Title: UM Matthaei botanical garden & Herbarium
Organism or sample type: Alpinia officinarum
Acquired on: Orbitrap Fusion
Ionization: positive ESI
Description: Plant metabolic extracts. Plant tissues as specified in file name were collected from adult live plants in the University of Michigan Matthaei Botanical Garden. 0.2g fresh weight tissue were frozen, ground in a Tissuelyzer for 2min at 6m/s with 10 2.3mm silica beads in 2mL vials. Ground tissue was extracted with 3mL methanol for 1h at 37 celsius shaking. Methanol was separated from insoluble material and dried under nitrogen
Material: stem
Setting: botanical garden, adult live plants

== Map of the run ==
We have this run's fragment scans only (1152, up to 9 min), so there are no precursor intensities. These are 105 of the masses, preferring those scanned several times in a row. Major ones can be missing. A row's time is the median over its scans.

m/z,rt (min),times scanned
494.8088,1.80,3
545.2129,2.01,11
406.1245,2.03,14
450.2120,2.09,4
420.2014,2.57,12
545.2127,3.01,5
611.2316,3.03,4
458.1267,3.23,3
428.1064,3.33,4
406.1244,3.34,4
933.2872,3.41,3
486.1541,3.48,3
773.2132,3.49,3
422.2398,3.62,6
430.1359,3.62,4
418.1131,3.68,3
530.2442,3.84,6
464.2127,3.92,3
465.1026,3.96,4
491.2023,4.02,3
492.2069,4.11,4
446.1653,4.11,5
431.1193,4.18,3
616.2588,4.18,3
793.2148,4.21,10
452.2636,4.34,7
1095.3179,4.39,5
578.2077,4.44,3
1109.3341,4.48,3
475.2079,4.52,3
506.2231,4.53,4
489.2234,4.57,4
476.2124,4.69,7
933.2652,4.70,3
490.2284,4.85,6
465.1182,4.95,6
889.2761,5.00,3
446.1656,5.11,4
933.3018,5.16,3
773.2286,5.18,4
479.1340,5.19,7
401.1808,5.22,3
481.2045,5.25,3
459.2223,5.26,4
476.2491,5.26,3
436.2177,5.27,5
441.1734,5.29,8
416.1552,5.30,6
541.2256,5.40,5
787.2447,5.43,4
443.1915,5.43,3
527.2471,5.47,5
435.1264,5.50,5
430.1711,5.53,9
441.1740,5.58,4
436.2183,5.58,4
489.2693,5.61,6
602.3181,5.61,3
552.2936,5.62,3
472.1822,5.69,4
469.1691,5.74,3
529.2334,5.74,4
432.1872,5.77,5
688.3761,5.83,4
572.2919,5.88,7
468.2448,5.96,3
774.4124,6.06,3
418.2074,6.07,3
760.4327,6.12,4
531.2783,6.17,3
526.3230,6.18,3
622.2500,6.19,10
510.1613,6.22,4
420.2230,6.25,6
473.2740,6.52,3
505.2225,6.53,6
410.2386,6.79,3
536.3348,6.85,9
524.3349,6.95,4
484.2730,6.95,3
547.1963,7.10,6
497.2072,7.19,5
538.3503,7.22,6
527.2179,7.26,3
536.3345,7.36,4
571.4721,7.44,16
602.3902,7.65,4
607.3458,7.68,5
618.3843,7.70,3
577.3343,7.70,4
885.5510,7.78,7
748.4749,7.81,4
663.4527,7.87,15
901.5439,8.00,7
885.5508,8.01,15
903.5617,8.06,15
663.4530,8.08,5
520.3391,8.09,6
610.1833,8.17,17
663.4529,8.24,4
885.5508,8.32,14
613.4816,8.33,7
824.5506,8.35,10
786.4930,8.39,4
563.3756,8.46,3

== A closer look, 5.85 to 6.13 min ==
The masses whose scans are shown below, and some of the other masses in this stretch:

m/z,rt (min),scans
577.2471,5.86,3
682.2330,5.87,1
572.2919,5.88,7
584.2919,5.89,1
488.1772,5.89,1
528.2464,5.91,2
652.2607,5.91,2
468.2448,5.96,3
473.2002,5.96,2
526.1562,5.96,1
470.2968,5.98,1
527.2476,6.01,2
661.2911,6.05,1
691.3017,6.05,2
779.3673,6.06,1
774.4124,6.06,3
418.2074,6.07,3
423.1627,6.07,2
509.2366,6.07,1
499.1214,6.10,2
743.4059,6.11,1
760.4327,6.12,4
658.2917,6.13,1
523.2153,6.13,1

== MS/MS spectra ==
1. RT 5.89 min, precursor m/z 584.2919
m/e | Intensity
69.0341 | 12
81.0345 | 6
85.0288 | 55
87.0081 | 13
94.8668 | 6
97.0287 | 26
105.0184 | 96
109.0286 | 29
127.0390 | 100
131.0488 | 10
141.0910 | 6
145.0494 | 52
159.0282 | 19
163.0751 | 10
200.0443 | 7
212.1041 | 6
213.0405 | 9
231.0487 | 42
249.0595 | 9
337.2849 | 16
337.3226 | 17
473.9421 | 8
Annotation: Small ions: 141.0910 C8H13O2+, 127.0390 C6H7O3+, 109.0286 C6H5O2+, 105.0184 C3H5O4+, 97.0287 C5H5O2+, 87.0081 C3H3O3+, 85.0288 C4H5O2+, 69.0341 C4H5O+. No formula scored well. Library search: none.

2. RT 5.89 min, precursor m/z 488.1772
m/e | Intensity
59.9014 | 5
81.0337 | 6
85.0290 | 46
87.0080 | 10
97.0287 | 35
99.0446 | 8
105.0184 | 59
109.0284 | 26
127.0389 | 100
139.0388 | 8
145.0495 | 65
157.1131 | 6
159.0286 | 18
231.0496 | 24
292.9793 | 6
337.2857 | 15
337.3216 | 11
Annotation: Likely formula C21H26O12 ([M+NH4]+, ion C21H30NO12+). Confidence 0.96.
Annotated peaks:
81.0337 C5H5O+
85.0290 C4H5O2+
87.0080 C3H3O3+
97.0287 C5H5O2+
99.0446 C5H7O2+
105.0184 C3H5O4+
109.0284 C6H5O2+
127.0389 C6H7O3+
139.0388 C7H7O3+
145.0495 C6H9O4+
159.0286 C6H7O5+
231.0496 C9H11O7+

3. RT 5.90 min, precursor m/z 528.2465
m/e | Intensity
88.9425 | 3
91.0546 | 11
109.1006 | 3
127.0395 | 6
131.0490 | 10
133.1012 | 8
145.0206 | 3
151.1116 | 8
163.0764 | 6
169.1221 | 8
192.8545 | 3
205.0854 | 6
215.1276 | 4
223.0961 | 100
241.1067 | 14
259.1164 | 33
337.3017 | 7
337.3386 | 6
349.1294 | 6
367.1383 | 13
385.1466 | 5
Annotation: Small ions: 169.1221 C10H17O2+, 151.1116 C10H15O+, 133.1012 C10H13+, 127.0395 C6H7O3+, 91.0546 C7H7+. No formula scored well. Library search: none.

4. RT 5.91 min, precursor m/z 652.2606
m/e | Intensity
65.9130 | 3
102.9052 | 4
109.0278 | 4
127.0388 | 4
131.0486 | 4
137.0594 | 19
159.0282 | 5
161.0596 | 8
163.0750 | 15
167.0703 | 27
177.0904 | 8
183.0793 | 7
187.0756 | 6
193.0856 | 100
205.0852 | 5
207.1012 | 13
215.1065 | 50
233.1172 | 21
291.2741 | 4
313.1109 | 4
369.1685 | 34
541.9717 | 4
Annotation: Formula candidates: C31H42NO14+ 0.27. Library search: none.

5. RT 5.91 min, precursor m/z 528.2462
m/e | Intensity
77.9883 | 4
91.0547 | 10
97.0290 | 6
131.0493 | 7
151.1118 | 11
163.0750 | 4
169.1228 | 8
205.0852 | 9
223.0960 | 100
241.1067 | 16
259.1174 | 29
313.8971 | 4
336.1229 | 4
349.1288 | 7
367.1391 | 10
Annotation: Small ions: 169.1228 C10H17O2+, 151.1118 C10H15O+, 97.0290 C5H5O2+, 91.0547 C7H7+. No formula scored well. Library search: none.

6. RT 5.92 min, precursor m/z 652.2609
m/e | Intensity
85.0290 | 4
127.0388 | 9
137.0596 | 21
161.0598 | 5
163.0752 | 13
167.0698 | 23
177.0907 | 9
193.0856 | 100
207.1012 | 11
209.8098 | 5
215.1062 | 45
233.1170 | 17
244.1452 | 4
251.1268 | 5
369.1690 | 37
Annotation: Small ions: 127.0388 C6H7O3+. Formula candidates: C31H42NO14+ 0.24. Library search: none.

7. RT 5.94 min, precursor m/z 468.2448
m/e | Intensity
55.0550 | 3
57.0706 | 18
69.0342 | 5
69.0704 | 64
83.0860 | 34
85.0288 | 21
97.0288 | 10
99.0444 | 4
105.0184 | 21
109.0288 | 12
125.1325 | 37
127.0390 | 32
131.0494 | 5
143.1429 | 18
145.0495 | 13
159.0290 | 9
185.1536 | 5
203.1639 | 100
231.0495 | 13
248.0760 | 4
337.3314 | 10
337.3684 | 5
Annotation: Small ions: 159.0290 C6H7O5+, 145.0495 C6H9O4+, 143.1429 C9H19O+, 127.0390 C6H7O3+, 125.1325 C9H17+, 109.0288 C6H5O2+, 105.0184 C3H5O4+, 97.0288 C5H5O2+, 85.0288 C4H5O2+, 83.0860 C6H11+, 69.0704 C5H9+. Formula candidates: C20H38NO11+ 0.23. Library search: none.

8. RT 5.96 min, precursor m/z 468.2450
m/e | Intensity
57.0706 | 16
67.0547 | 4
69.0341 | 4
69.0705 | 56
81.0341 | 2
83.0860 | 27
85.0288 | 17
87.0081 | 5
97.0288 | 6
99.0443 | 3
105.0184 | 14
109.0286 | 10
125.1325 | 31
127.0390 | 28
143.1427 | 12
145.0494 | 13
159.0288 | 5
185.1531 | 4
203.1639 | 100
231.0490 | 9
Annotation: Ion formula probably C20H38NO11+. This scan alone may not settle the call. Confidence 0.54.
Annotated peaks:
57.0706 C4H9+
69.0705 C5H9+
83.0860 C6H11+
85.0288 C4H5O2+
87.0081 C3H3O3+
97.0288 C5H5O2+
105.0184 C3H5O4+
109.0286 C6H5O2+
125.1325 C9H17+
127.0390 C6H7O3+
143.1427 C9H19O+
145.0494 C6H9O4+
159.0288 C6H7O5+
203.1639 C11H23O3+
231.0490 C9H11O7+

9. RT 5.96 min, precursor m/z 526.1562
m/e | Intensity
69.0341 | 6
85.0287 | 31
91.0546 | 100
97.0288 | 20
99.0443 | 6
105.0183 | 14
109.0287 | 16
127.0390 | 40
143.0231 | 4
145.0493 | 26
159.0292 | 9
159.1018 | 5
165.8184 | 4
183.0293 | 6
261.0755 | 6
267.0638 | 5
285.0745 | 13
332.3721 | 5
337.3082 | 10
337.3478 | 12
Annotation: Likely formula C23H24O13 ([M+NH4]+, ion C23H28NO13+). Confidence 0.97.
Annotated peaks:
69.0341 C4H5O+
85.0287 C4H5O2+
91.0546 C7H7+
97.0288 C5H5O2+
99.0443 C5H7O2+
105.0183 C3H5O4+
109.0287 C6H5O2+
127.0390 C6H7O3+
145.0493 C6H9O4+
159.0292 C6H7O5+
159.1018 C8H15O3+
183.0293 C8H7O5+
261.0755 C14H13O5+

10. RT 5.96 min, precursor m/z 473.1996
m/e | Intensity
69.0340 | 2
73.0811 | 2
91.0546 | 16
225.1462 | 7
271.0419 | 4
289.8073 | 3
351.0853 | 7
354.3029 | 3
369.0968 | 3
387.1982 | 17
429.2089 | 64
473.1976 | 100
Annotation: Ion formula probably C20H34NaO11+. This scan alone may not settle the call. Confidence 0.65.
Annotated peaks:
91.0546 C7H7+
225.1462 C11H22NaO3+
271.0419 C9H12NaO8+
387.1982 C17H32NaO8+
429.2089 C19H34NaO9+
473.1976 precursor

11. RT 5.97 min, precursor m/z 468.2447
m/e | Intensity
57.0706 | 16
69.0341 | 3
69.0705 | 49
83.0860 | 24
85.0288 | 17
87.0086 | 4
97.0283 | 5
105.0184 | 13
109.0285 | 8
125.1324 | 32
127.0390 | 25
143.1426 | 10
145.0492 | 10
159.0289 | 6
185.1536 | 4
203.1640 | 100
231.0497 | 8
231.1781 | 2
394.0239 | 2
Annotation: Small ions: 159.0289 C6H7O5+, 127.0390 C6H7O3+, 125.1324 C9H17+, 109.0285 C6H5O2+, 105.0184 C3H5O4+, 85.0288 C4H5O2+, 83.0860 C6H11+, 69.0705 C5H9+. Formula candidates: C20H38NO11+ 0.18. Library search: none.

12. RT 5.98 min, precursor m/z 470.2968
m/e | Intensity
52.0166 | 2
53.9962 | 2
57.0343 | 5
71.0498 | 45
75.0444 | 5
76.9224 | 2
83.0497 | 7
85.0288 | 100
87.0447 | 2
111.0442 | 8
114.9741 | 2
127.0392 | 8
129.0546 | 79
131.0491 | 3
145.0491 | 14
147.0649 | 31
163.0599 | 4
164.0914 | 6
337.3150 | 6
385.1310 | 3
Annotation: Small ions: 129.0546 C6H9O3+, 127.0392 C6H7O3+, 111.0442 C6H7O2+, 85.0288 C4H5O2+, 83.0497 C5H7O+, 71.0498 C4H7O+. Formula candidates: C21H44NO10+ 0.12. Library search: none.

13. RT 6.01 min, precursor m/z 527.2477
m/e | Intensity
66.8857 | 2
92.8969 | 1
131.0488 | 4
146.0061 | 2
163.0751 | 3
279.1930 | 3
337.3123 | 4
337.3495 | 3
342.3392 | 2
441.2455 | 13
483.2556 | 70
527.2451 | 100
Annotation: Formula candidates: C24H40NaO11+ 0.15. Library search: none.

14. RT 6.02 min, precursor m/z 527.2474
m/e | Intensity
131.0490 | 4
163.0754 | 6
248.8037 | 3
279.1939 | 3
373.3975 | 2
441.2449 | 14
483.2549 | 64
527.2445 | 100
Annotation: Formula candidates: C24H40NaO11+ 0.13. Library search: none.

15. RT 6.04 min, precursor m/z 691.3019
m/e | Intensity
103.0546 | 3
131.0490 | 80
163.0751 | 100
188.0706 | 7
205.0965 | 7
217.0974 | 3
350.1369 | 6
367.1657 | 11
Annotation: Formula candidates: C29H47N4O15+ 0.31. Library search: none.

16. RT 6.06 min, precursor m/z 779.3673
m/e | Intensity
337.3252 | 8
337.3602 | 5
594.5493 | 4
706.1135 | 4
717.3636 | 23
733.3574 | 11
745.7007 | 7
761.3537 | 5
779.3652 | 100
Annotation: Ion formula C34H60NaO18+; adduct and structure open. Another ion of the same compound would help confirm this.

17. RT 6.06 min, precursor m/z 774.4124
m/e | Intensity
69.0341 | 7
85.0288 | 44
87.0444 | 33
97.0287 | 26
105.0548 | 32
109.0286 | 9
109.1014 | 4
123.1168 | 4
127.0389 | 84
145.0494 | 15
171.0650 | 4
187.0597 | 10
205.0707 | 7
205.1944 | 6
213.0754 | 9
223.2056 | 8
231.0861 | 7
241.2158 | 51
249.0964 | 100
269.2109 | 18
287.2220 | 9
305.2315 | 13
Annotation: Likely formula C34H60O18 ([M+NH4]+, ion C34H64NO18+). Confidence 0.97.
Annotated peaks:
69.0341 C4H5O+
85.0288 C4H5O2+
87.0444 C4H7O2+
97.0287 C5H5O2+
105.0548 C4H9O3+
109.0286 C6H5O2+
109.1014 C8H13+
127.0389 C6H7O3+
145.0494 C6H9O4+
187.0597 C8H11O5+
205.0707 C8H13O6+
205.1944 C15H25+
213.0754 C10H13O5+
223.2056 C15H27O+
231.0861 C10H15O6+
241.2158 C15H29O2+
249.0964 C10H17O7+
269.2109 C16H29O3+
287.2220 C16H31O4+
305.2315 C16H33O5+

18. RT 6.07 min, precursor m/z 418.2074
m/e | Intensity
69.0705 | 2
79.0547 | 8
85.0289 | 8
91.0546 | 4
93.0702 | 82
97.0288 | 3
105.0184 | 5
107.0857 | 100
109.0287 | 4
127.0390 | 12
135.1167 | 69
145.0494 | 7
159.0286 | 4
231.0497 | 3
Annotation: Likely formula C19H28O9 ([M+NH4]+, ion C19H32NO9+). Confidence 0.99. Likely class: Prenol lipids.
Annotated peaks:
79.0547 C6H7+
85.0289 C4H5O2+
91.0546 C7H7+
93.0702 C7H9+
105.0184 C3H5O4+
107.0857 C8H11+
127.0390 C6H7O3+
135.1167 C10H15+
145.0494 C6H9O4+
159.0286 C6H7O5+

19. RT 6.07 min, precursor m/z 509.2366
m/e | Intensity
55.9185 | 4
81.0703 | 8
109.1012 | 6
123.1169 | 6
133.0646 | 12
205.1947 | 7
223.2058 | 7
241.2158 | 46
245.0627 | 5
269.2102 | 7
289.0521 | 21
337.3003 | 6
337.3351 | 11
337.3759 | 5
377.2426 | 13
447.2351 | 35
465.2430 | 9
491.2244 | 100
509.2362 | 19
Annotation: Ion formula probably C24H38NaO10+. This scan alone may not settle the call. Confidence 0.83.
Annotated peaks:
81.0703 C6H9+
109.1012 C8H13+
123.1169 C9H15+
133.0646 C9H9O+
205.1947 C15H25+
223.2058 C15H27O+
241.2158 C15H29O2+
245.0627 C8H14NaO7+
269.2102 C16H29O3+
289.0521 C9H14NaO9+
447.2351 C23H36NaO7+
491.2244 C24H36NaO9+
509.2362 precursor

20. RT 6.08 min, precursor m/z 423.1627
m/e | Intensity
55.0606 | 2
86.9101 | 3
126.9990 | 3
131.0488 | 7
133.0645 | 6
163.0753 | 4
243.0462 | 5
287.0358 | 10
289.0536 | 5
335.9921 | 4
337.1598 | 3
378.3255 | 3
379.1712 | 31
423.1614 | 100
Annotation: Elutes with scan 18, and the two masses fit one molecule, C19H28O9, as [M+NH4]+ there and [M+Na]+ here. That would make the ion C19H28NaO9+.
Annotated peaks:
131.0488 C9H7O+
133.0645 C9H9O+
163.0753 C10H11O2+
289.0536 C9H14NaO9+
379.1712 C18H28NaO7+
423.1614 precursor

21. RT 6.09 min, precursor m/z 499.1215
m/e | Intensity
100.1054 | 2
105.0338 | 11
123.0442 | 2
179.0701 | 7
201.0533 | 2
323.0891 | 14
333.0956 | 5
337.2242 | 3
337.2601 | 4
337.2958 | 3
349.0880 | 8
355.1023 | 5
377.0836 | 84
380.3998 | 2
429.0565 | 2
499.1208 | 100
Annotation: Likely formula C23H24O11 ([M+Na]+, ion C23H24NaO11+). Confidence 0.98.
Annotated peaks:
105.0338 C7H5O+
179.0701 C10H11O3+
323.0891 C17H16NaO5+
349.0880 C15H18NaO8+
355.1023 C16H19O9+
377.0836 C16H18NaO9+
499.1208 precursor
Ranked candidates for C23H24O11 [M+Na]+:
O=C(OCC(COC1OC(C(=O)O)C(O)C(O)C1O)OC(=O)c1ccccc1)c1ccccc1 (in silico), p=9%
O=C(OCC(COC(=O)c1ccccc1)OC1OC(C(=O)O)C(O)C(O)C1O)c1ccccc1 (in silico), p=7%
not listed, p=84%

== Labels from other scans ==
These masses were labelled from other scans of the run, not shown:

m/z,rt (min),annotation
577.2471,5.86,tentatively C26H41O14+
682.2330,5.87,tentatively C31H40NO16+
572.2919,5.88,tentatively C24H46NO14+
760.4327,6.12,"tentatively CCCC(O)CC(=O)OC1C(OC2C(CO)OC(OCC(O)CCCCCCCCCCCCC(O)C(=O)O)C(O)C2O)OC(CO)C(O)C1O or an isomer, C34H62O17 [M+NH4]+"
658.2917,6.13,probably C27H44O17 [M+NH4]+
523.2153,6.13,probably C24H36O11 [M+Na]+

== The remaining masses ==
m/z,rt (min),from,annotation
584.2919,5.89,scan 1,unlabelled
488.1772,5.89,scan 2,probably C21H26O12 [M+NH4]+
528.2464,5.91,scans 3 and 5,unlabelled
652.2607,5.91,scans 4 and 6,unlabelled
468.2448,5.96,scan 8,tentatively C20H38NO11+
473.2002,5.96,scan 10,tentatively C20H34NaO11+
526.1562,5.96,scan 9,probably C23H24O13 [M+NH4]+
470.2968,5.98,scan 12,unlabelled
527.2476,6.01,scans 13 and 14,unlabelled
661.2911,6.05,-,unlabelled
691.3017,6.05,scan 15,unlabelled
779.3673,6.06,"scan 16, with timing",probably [M+Na]+ of the molecule that gives 774.4124 (C34H60O18)
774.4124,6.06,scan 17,probably C34H60O18 [M+NH4]+
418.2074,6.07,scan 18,probably C19H28O9 [M+NH4]+
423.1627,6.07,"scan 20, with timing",probably [M+Na]+ of the molecule that gives 418.2074 (C19H28O9)
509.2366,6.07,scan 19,tentatively C24H38NaO10+
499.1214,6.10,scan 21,probably C23H24O11 [M+Na]+
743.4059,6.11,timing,probably [M+H]+ of the molecule that gives 760.4327 (C34H62O17)

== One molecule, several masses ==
- At 6.06 min, 2 masses probably come from one molecule, C34H60O18: 774.4124 [M+NH4]+ and 779.3673 [M+Na]+.
- At 6.07 min, 2 masses probably come from one molecule, C19H28O9: 418.2074 [M+NH4]+ and 423.1627 [M+Na]+.
- At 6.12 min, 2 masses probably come from one molecule, tentatively CCCC(O)CC(=O)OC1C(OC2C(CO)OC(OCC(O)CCCCCCCCCCCCC(O)C(=O)O)C(O)C2O)OC(CO)C(O)C1O or an isomer (C34H62O17): 760.4327 [M+NH4]+ and 743.4059 [M+H]+.